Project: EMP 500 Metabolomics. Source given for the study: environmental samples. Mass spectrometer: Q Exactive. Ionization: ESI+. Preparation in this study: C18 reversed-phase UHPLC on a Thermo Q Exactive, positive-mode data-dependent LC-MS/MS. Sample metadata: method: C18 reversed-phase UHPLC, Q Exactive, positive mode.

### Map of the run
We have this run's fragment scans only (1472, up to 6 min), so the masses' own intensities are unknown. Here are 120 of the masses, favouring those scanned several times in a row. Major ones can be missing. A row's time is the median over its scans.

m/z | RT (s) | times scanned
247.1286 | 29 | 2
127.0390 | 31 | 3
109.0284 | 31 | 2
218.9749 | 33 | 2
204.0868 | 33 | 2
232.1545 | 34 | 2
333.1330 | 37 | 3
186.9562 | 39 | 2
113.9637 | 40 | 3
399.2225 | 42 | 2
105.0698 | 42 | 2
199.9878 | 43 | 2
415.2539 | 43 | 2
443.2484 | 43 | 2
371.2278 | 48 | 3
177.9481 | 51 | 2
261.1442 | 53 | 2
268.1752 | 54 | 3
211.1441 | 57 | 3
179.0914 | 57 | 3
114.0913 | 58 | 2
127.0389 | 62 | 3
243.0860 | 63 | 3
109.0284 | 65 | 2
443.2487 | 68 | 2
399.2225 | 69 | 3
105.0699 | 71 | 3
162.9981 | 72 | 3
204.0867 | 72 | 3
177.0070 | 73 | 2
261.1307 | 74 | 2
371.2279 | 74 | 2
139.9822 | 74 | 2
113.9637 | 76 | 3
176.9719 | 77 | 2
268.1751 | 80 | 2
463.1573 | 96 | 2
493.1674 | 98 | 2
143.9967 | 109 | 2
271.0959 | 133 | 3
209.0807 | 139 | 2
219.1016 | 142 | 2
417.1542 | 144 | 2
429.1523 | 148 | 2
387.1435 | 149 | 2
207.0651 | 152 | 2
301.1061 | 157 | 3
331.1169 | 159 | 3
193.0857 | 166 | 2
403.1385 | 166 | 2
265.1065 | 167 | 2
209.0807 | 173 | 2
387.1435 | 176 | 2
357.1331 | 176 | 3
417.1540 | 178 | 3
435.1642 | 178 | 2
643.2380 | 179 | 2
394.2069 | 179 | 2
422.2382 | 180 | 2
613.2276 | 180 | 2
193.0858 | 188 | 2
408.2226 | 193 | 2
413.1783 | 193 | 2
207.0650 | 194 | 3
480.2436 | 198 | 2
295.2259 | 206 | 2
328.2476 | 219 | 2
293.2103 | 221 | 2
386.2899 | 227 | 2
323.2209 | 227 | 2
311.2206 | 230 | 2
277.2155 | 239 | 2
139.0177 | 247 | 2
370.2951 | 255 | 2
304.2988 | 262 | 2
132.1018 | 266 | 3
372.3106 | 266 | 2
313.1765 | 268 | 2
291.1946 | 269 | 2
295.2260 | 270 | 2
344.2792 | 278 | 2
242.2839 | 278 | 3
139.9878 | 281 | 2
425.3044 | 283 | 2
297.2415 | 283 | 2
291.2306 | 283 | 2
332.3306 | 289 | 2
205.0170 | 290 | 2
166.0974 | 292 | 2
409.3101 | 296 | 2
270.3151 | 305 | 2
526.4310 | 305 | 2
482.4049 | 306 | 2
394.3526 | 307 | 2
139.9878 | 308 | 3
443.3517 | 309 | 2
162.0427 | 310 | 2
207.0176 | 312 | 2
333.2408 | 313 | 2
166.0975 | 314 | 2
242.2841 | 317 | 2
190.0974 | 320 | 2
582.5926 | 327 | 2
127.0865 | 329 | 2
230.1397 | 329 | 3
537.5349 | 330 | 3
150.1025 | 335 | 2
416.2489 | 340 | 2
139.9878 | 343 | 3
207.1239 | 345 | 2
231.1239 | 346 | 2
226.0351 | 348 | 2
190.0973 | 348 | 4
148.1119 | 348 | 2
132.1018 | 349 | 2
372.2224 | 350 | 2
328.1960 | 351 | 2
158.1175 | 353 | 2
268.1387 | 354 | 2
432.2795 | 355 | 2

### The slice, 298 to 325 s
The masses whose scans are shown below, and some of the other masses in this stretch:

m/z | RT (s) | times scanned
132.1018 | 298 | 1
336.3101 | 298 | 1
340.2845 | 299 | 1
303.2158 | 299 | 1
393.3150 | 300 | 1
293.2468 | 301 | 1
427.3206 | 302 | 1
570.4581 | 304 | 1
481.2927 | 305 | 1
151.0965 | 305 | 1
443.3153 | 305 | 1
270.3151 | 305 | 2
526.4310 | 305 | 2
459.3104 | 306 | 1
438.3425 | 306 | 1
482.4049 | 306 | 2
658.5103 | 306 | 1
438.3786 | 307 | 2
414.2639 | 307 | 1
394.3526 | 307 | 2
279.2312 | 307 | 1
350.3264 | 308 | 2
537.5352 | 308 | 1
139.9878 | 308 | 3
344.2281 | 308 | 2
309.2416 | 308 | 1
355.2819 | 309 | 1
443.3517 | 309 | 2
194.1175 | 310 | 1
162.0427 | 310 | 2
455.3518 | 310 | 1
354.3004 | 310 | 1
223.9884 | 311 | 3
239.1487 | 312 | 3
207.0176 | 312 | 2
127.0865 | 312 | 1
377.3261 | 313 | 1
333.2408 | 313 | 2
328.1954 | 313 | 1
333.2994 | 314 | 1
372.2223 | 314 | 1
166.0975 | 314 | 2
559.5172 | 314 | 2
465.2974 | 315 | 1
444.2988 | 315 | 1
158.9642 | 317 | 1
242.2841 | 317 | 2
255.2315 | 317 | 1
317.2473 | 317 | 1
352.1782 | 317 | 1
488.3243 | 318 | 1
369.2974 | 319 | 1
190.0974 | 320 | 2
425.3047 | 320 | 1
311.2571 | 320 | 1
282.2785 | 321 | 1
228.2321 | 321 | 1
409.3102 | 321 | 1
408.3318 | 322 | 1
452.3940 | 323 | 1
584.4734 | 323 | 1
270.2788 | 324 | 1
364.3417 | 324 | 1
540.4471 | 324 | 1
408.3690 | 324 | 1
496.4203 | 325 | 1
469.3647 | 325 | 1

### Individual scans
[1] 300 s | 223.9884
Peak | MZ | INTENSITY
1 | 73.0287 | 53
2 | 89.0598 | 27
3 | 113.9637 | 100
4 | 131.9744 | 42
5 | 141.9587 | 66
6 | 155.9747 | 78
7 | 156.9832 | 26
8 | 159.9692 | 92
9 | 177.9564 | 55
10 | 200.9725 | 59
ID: Likely inorganic or metal-containing ion.

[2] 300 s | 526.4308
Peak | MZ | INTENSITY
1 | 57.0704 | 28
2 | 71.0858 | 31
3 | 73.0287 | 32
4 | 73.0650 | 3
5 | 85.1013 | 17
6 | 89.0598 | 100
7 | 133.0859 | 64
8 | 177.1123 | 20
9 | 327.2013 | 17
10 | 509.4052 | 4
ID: Likely CCCCCCCCCCCCCOCCOCCOCCOCCOCCOCCOCCO or a close isomer (C27H56O8, [M+NH4]+).

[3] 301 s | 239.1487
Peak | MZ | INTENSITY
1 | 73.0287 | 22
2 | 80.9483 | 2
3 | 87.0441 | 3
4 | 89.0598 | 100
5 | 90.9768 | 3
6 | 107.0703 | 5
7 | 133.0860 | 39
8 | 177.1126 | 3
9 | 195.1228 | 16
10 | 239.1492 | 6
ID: Composition C10H23O6+; not identified further. Class: Organooxygen compounds. Possibly formed in the source.

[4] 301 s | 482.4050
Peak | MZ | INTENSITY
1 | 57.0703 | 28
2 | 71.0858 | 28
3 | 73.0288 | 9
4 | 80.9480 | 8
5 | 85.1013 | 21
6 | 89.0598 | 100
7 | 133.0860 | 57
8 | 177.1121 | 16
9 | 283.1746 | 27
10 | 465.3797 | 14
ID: Ion C25H56NO7+, likely [M+NH4]+ of C25H52O7; structure open. Class: Organooxygen compounds.

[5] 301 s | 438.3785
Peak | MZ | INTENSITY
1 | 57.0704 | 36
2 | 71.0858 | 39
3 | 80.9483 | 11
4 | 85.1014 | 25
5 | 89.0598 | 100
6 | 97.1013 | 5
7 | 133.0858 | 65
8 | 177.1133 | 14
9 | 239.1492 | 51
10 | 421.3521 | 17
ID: Ion C23H52NO6+, likely [M+NH4]+ of C23H48O6; structure open.

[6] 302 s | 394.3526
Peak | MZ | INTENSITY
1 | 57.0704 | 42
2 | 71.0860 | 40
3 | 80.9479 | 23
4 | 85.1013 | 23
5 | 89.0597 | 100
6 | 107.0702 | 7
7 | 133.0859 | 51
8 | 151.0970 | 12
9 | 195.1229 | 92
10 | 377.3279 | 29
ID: Ion C21H48NO5+, likely [M+NH4]+ of C21H44O5; structure open. Class: Organooxygen compounds.

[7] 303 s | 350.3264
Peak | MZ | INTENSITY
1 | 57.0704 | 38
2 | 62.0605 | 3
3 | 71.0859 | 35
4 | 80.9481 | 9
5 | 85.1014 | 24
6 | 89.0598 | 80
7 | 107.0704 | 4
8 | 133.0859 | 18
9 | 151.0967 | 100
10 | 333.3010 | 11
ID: [M+NH4]+ of C19H40O4; a weak lead is 2-[2-(2-tridecoxyethoxy)ethoxy]ethanol, CCCCCCCCCCCCCOCCOCCOCCO or something close to it.

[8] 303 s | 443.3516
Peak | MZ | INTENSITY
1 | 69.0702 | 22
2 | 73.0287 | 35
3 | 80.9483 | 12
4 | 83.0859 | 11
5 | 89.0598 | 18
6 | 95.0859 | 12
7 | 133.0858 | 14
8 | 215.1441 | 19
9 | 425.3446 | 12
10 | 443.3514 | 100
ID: Ion C29H47O3+, likely [M+H]+ of C29H46O3; structure open.
Structure candidates for C29H46O3 [M+H]+, most likely first:
7-Oxocholesteryl acetate, CC(=O)OC1CCC2(C)C(=CC(=O)C3C2CCC2(C)C(C(C)CCCC(C)C)CCC32)C1, p=0.17
Nandrolone undecanoate, CCCCCCCCCCC(=O)OC1CCC2C3CCC4=CC(=O)CCC4C3CCC12C, p=0.12
CCC(CC(=O)C(C)C1CCC2C3CC(=O)C4CC(=O)CCC4(C)C3CCC12C)C(C)C, p=0.05
not listed, p=0.66

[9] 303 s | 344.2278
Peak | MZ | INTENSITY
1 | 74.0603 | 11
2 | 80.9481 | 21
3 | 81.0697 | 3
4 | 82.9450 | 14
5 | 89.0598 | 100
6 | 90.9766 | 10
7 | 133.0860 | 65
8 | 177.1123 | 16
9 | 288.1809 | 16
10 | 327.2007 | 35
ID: C14H30O8, seen as [M+NH4]+; assigned to heptaethylene glycol, OCCOCCOCCOCCOCCOCCOCCO. Class: Organooxygen compounds.
Structure candidates for C14H30O8 [M+NH4]+, most likely first:
heptaethylene glycol, OCCOCCOCCOCCOCCOCCOCCO, p=0.92
not listed, p=0.08

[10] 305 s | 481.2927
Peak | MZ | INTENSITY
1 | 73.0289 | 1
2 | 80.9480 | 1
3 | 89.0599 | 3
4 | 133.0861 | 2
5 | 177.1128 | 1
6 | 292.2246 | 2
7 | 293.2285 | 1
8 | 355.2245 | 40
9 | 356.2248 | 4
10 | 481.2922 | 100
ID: Ion C28H42NaO5+, likely [M+Na]+ of C28H42O5; structure open. Class: Prenol lipids.
Structure candidates for C28H42O5 [M+Na]+, most likely first:
Chaxine B, CC(C)C(C)C=CC(C)C1CCC2C(=CC(=O)OC3(C)CCC(O)CC3=O)C(=O)CCC21C, p=0.23
not listed, p=0.77

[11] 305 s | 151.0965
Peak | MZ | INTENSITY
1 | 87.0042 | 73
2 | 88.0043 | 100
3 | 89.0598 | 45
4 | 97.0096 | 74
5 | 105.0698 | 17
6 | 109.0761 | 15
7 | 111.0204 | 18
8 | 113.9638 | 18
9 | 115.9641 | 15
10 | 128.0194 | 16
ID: Best ion formula, uncertain: C6H15O4+. Some main peaks are unassigned, so the spectrum may be mixed.

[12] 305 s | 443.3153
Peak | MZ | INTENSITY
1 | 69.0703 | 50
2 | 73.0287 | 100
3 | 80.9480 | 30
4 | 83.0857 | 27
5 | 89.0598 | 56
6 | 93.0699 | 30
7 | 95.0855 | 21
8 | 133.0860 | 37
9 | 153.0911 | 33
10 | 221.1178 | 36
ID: Best ion formula, uncertain: C28H43O4+.

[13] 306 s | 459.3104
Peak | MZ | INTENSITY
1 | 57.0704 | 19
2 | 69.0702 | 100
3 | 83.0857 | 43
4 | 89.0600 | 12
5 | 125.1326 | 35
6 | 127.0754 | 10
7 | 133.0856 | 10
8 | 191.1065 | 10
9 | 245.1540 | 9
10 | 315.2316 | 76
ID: Comes out with scan 5, and the two masses fit one molecule, C23H48O6, as [M+NH4]+ there and [M+K]+ here. From this scan alone: [M+H]+ of C28H42O5; a weak lead is Chaxine B, CC(C)C(C)C=CC(C)C1CCC2C(=CC(=O)OC3(C)CCC(O)CC3=O)C(=O)CCC21C or something close to it.
Structure candidates for C28H42O5 [M+H]+, most likely first:
Chaxine B, CC(C)C(C)C=CC(C)C1CCC2C(=CC(=O)OC3(C)CCC(O)CC3=O)C(=O)CCC21C, p=0.38
CC(C)C(C)C=CC(C)C1CCC2C(=CC(=O)OC3CCC(C)(O)C(=O)C3)C(=O)CCC21C, p=0.22
not listed, p=0.40

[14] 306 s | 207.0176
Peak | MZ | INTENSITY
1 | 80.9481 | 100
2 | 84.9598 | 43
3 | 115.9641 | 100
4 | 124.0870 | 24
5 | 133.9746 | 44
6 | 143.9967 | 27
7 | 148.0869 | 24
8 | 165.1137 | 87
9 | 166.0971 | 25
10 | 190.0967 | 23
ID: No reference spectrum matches. No formula scored well.

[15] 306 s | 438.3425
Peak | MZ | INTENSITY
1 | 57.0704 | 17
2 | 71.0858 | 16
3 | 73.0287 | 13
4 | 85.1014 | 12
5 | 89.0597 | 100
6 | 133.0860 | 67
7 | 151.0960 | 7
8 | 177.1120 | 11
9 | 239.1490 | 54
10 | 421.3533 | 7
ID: Ion C22H48NO7+, likely [M+NH4]+ of C22H44O7; structure open. Class: Carboxylic acids and derivatives.

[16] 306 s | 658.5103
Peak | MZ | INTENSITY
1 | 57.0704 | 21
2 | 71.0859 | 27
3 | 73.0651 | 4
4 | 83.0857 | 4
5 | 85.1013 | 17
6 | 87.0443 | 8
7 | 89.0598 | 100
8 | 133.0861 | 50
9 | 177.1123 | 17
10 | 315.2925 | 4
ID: [M+NH4]+ of C33H68O11; a weak lead is C13-Alcohol-10-ethoxylate, CCCCCCCCCCCCCOCCOCCOCCOCCOCCOCCOCCOCCOCCOCCO or something close to it. Class: Organooxygen compounds.
Structure candidates for C33H68O11 [M+NH4]+, most likely first:
C13-Alcohol-10-ethoxylate, CCCCCCCCCCCCCOCCOCCOCCOCCOCCOCCOCCOCCOCCOCCO, p=0.38
CC(C)CCCCCCCCCCOCCOCCOCCOCCOCCOCCOCCOCCOCCOCCO, p=0.04
not listed, p=0.58

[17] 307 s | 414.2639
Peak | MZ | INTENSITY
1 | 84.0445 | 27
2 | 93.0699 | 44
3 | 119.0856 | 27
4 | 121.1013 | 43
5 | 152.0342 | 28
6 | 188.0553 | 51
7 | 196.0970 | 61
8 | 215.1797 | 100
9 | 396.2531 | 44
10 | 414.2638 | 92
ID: Ion C25H36NO4+, likely [M+H]+ of C25H35NO4; structure open.
Structure candidates for C25H35NO4 [M+H]+, most likely first:
Phomasetin, CC=CC=CC1C(C)=CC2CC(C)CCC2C1(C)C(O)=C1C(=O)C(CO)N(C)C1=O, p=0.48
Coniosetin, CC=CC=CC1C(C)=CC2CC(C)CCC2C1(C)C(O)=C1C(=O)C(C(C)O)N=C1O, p=0.16
not listed, p=0.36

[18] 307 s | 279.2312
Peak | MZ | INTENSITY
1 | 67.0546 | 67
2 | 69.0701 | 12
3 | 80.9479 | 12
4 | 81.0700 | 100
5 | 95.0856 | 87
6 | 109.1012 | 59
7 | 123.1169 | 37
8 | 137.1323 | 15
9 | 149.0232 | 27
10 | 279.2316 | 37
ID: Composition C18H31O2+; not identified further. Class: Fatty Acyls.

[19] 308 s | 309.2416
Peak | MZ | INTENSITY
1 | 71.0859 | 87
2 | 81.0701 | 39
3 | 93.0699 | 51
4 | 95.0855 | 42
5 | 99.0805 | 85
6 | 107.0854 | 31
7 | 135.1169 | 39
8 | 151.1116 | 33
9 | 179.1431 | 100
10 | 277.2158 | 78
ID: A weak lead: FA 18:3;O methyl ester, C19H32O3, [M+H]+.

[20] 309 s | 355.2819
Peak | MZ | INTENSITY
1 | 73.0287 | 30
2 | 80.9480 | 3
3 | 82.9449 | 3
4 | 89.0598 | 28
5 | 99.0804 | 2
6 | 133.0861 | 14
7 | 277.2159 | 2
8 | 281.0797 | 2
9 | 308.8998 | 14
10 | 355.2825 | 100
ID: Elutes with scan 7, and together they fit one molecule, C19H40O4, as [M+NH4]+ there and [M+Na]+ here. Without that clue: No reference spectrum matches. No formula scored well. Low-mass fragments fit 89.0598 C4H9O2+, 73.0287 C3H5O2+. Possible markers: 89.0598 (polyethylene glycol unit).

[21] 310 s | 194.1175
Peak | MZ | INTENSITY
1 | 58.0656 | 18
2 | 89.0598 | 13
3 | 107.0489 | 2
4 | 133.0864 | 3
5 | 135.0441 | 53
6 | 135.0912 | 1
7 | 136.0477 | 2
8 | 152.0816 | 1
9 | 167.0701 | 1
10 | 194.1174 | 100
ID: Composition C11H16NO2+; not identified further.
Structure candidates for C11H16NO2 [M]+, most likely first:
(4-carboxyphenyl)methyl-trimethylazanium, C[N+](C)(C)Cc1ccc(C(=O)O)cc1, p=0.41
not listed, p=0.59

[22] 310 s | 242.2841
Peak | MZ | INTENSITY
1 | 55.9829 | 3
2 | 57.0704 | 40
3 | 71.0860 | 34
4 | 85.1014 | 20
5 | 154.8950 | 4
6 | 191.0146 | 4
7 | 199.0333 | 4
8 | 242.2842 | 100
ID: Composition C16H36N+; not identified further.

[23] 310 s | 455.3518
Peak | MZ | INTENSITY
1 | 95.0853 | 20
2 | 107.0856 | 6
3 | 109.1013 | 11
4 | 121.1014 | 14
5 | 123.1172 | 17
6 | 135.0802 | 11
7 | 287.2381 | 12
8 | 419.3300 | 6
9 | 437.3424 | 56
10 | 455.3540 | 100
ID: Composition C30H47O3+; not identified further.

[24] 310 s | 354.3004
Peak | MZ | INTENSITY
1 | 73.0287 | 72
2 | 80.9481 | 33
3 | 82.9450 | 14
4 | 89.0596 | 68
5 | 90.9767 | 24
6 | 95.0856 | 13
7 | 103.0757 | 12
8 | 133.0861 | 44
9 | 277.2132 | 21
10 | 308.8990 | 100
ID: Ion C21H40NO3+, likely [M+NH4]+ of C21H36O3; structure open. This scan alone may not settle the call.

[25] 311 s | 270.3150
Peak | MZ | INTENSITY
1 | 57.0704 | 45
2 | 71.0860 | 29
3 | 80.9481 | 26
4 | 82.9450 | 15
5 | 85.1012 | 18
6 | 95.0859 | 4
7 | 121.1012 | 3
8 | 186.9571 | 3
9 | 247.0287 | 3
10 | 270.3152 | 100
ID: Composition C18H40N+; not identified further. Class: Organonitrogen compounds.

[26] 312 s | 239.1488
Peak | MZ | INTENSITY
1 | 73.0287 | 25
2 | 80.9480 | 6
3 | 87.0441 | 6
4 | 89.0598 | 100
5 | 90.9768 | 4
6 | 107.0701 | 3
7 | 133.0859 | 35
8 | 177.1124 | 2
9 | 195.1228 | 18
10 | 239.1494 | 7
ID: Composition C10H23O6+; not identified further. Class: Organooxygen compounds. Possibly formed in the source.

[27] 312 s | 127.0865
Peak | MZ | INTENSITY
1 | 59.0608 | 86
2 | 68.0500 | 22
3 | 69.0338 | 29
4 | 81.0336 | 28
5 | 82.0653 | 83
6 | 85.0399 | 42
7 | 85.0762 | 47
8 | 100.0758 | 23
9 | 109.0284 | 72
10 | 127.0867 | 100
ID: [M+H]+ of C6H10N2O; best candidate, uncertain: 2,4-dimethyl-4,5-dihydro-1H-pyrimidin-6-one, CC1=NC(C)CC(=O)N1.
Structure candidates for C6H10N2O [M+H]+, most likely first:
2,4-dimethyl-4,5-dihydro-1H-pyrimidin-6-one, CC1=NC(C)CC(=O)N1, p=0.50
2,5-dimethyl-4,5-dihydro-1H-pyrimidin-6-one, CC1=NCC(C)C(=O)N1, p=0.12
2-methyl-1,4,5,6-tetrahydro-1,3-diazepin-7-one, CC1=NCCCC(=O)N1, p=0.05
not listed, p=0.33

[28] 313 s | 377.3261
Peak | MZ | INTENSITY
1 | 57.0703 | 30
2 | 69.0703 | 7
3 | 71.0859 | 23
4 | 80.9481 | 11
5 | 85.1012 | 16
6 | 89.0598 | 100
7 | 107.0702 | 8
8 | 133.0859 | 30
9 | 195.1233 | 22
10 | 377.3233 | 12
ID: [M+H]+ of C21H44O5; a weak lead is 2-[2-[2-(2-tridecoxyethoxy)ethoxy]ethoxy]ethanol, CCCCCCCCCCCCCOCCOCCOCCOCCO or something close to it. Class: Organooxygen compounds.

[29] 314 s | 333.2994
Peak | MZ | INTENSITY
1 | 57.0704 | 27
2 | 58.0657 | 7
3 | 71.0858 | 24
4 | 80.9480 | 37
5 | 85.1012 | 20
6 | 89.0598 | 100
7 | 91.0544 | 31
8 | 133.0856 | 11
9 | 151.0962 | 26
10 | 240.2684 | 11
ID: [M+H]+ of C19H40O4; a weak lead is 2-[2-(2-tridecoxyethoxy)ethoxy]ethanol, CCCCCCCCCCCCCOCCOCCOCCO or something close to it. Class: Organooxygen compounds.

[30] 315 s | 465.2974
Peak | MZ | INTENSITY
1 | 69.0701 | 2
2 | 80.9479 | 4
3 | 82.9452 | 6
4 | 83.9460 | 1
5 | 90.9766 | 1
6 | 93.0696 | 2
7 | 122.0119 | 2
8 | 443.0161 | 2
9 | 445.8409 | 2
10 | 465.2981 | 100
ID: Best ion formula, uncertain: C28H42NaO4+. This ion alone may not settle the call.

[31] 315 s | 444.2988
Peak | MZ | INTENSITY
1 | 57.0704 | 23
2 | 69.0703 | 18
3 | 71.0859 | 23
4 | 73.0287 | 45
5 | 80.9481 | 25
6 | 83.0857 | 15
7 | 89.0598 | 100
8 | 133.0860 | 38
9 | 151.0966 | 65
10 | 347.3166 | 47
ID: [M+NH4]+ of C20H42O7S; a weak lead is 2-[2-(2-tetradecoxyethoxy)ethoxy]ethyl hydrogen sulfate, CCCCCCCCCCCCCCOCCOCCOCCOS(=O)(=O)O or something close to it. Class: Organic sulfuric acids and derivatives.

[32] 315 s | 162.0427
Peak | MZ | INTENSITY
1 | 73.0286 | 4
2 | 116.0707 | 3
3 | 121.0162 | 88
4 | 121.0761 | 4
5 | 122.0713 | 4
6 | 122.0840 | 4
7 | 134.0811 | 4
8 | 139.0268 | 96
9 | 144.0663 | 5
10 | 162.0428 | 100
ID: Probably not a sample metabolite as such: calcium adduct ion, CaC2H10N4O2+.

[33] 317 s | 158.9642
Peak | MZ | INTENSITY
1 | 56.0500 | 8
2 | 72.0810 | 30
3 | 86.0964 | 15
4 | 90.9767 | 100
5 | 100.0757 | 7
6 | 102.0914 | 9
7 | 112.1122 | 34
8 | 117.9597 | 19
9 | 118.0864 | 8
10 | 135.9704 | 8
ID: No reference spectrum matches. No formula scored well.

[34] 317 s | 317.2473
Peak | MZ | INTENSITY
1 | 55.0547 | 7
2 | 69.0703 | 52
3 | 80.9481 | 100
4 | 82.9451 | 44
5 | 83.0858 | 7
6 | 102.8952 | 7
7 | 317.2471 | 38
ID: Best ion formula, uncertain: C21H33O2+. This scan alone may not settle the call. Some main peaks are unassigned, so the spectrum may be mixed.

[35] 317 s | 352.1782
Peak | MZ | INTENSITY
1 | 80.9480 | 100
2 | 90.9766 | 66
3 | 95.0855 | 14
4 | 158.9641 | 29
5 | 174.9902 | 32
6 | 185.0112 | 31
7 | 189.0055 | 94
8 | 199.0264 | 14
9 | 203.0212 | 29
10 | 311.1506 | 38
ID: Probably not a sample metabolite as such: iron adduct ion, FeC15H33N2O2Na+.

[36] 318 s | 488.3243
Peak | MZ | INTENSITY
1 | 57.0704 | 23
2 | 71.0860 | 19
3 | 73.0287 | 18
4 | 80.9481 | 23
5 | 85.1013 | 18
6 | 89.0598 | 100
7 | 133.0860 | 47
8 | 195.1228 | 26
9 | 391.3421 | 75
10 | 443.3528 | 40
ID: Likely CCCCCCCCCCCCCCOCCOCCOCCOCCOS(=O)(=O)O or a close isomer (C22H46O8S, [M+NH4]+). Class: Organic sulfuric acids and derivatives.

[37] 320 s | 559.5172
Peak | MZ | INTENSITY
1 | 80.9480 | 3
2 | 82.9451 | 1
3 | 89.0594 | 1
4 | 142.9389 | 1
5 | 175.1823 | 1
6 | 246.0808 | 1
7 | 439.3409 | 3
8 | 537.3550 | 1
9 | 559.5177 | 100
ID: Composition C34H68N2NaO2+; not identified further. This ion alone may not settle the call.

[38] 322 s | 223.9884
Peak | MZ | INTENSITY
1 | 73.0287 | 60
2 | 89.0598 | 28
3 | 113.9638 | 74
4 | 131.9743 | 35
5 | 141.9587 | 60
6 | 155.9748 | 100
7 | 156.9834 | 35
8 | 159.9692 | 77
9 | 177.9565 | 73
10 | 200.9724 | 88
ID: Likely inorganic or metal-containing ion.

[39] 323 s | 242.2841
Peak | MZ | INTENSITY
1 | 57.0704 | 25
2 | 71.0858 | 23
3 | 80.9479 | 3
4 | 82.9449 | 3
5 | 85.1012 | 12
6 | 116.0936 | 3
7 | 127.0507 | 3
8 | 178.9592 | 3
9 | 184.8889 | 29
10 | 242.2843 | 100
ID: Composition C16H36N+; not identified further. Class: Organonitrogen compounds. This scan alone may not settle the call.

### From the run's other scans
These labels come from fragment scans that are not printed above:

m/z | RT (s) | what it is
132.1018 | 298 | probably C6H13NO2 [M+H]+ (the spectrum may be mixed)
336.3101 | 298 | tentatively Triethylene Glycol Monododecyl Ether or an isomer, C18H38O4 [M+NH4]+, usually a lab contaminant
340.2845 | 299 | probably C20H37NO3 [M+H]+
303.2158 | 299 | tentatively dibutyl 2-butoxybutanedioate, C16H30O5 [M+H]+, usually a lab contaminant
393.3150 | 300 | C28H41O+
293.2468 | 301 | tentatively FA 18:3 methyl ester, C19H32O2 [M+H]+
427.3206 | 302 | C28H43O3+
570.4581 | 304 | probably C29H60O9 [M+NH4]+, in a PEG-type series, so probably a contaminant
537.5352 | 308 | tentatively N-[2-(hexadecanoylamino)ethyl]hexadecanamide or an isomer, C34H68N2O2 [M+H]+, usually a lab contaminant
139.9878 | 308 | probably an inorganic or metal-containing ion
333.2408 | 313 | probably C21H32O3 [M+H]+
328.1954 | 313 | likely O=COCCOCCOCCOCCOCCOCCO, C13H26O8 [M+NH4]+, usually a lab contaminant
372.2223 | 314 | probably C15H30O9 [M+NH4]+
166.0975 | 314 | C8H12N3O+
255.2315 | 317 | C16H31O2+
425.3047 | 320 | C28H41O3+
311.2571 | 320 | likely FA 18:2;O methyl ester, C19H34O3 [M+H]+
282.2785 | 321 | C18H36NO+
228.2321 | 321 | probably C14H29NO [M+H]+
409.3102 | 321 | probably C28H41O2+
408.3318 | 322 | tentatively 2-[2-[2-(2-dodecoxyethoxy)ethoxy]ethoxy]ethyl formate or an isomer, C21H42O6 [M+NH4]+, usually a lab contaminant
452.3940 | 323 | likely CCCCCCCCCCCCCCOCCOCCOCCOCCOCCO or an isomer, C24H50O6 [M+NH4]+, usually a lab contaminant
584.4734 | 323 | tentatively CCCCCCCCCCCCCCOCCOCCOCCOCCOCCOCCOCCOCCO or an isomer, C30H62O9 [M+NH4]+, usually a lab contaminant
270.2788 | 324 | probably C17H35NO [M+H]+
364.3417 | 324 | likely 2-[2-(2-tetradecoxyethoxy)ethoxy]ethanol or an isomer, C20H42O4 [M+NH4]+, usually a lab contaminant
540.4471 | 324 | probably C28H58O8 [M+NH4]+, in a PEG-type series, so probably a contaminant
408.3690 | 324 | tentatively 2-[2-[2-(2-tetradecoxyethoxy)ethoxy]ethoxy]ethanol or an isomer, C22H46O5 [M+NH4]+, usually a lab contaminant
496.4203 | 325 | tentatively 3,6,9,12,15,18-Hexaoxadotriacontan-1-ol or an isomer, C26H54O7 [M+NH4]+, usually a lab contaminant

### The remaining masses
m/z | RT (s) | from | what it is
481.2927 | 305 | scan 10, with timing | probably [M+Na]+ of the molecule that gives 459.3104 (tentatively Chaxine B or an isomer)
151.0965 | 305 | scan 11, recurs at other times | tentatively C6H15O4+ (the spectrum may be mixed) (perhaps background, or a peak's tail)
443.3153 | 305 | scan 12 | tentatively C28H43O4+
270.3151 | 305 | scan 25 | C18H40N+
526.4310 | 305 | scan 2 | likely CCCCCCCCCCCCCOCCOCCOCCOCCOCCOCCOCCO or an isomer, C27H56O8 [M+NH4]+, usually a lab contaminant
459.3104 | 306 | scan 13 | tentatively Chaxine B or an isomer, C28H42O5 [M+H]+
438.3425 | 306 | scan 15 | probably C22H44O7 [M+NH4]+
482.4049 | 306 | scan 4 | probably C25H52O7 [M+NH4]+, in a PEG-type series, so probably a contaminant
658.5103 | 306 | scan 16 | tentatively C13-Alcohol-10-ethoxylate or an isomer, C33H68O11 [M+NH4]+, usually a lab contaminant
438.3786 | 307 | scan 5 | probably C23H48O6 [M+NH4]+, in a PEG-type series, so probably a contaminant
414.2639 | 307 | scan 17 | probably C25H35NO4 [M+H]+
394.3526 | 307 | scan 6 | probably C21H44O5 [M+NH4]+, in a PEG-type series, so probably a contaminant
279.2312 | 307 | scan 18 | C18H31O2+
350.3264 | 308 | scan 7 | tentatively 2-[2-(2-tridecoxyethoxy)ethoxy]ethanol or an isomer, C19H40O4 [M+NH4]+, usually a lab contaminant
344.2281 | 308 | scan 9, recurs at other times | heptaethylene glycol, C14H30O8 [M+NH4]+, usually a lab contaminant (perhaps background, or a peak's tail)
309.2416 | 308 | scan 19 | tentatively FA 18:3;O methyl ester, C19H32O3 [M+H]+
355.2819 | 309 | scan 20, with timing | probably [M+Na]+ of the molecule that gives 333.2994 (tentatively 2-[2-(2-tridecoxyethoxy)ethoxy]ethanol or an isomer), usually a lab contaminant
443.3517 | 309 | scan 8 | probably C29H46O3 [M+H]+
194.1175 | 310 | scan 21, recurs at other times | C11H16NO2+ (perhaps background, or a peak's tail)
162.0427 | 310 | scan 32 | probably a calcium adduct ion
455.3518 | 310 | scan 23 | C30H47O3+
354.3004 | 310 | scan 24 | probably C21H36O3 [M+NH4]+
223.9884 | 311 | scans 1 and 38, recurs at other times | probably an inorganic or metal-containing ion (perhaps background, or a peak's tail)
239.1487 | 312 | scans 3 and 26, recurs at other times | C10H23O6+ (perhaps background, or a peak's tail)
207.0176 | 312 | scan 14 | unlabelled
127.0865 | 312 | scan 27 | tentatively 2,4-dimethyl-4,5-dihydro-1H-pyrimidin-6-one, C6H10N2O [M+H]+
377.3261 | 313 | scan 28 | tentatively 2-[2-[2-(2-tridecoxyethoxy)ethoxy]ethoxy]ethanol or an isomer, C21H44O5 [M+H]+, usually a lab contaminant
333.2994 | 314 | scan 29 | tentatively 2-[2-(2-tridecoxyethoxy)ethoxy]ethanol or an isomer, C19H40O4 [M+H]+, usually a lab contaminant
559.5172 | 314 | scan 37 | probably C34H68N2NaO2+
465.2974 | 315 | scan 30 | tentatively C28H42NaO4+
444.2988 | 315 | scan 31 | tentatively 2-[2-(2-tetradecoxyethoxy)ethoxy]ethyl hydrogen sulfate or an isomer, C20H42O7S [M+NH4]+, usually a lab contaminant
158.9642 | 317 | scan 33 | unlabelled
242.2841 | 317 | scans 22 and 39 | C16H36N+
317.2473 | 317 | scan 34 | tentatively C21H33O2+ (the spectrum may be mixed)
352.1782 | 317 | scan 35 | probably an iron adduct ion
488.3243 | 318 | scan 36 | likely CCCCCCCCCCCCCCOCCOCCOCCOCCOS(=O)(=O)O or an isomer, C22H46O8S [M+NH4]+, usually a lab contaminant
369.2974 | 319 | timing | probably [M+Na]+ of the molecule that gives 364.3417 (likely 2-[2-(2-tetradecoxyethoxy)ethoxy]ethanol or an isomer), usually a lab contaminant
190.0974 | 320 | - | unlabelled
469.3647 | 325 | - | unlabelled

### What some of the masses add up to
- At 306 s, 2 masses probably come from one molecule, tentatively Chaxine B or an isomer (C28H42O5): 459.3104 [M+H]+ and 481.2927 [M+Na]+.
- At 314 s, 2 masses probably come from one molecule, tentatively 2-[2-(2-tridecoxyethoxy)ethoxy]ethanol or an isomer (C19H40O4), usually a lab contaminant: 333.2994 [M+H]+ and 355.2819 [M+Na]+.
- At 324 s, 2 masses probably come from one molecule, likely 2-[2-(2-tetradecoxyethoxy)ethoxy]ethanol or an isomer (C20H42O4), usually a lab contaminant: 364.3417 [M+NH4]+ and 369.2974 [M+Na]+.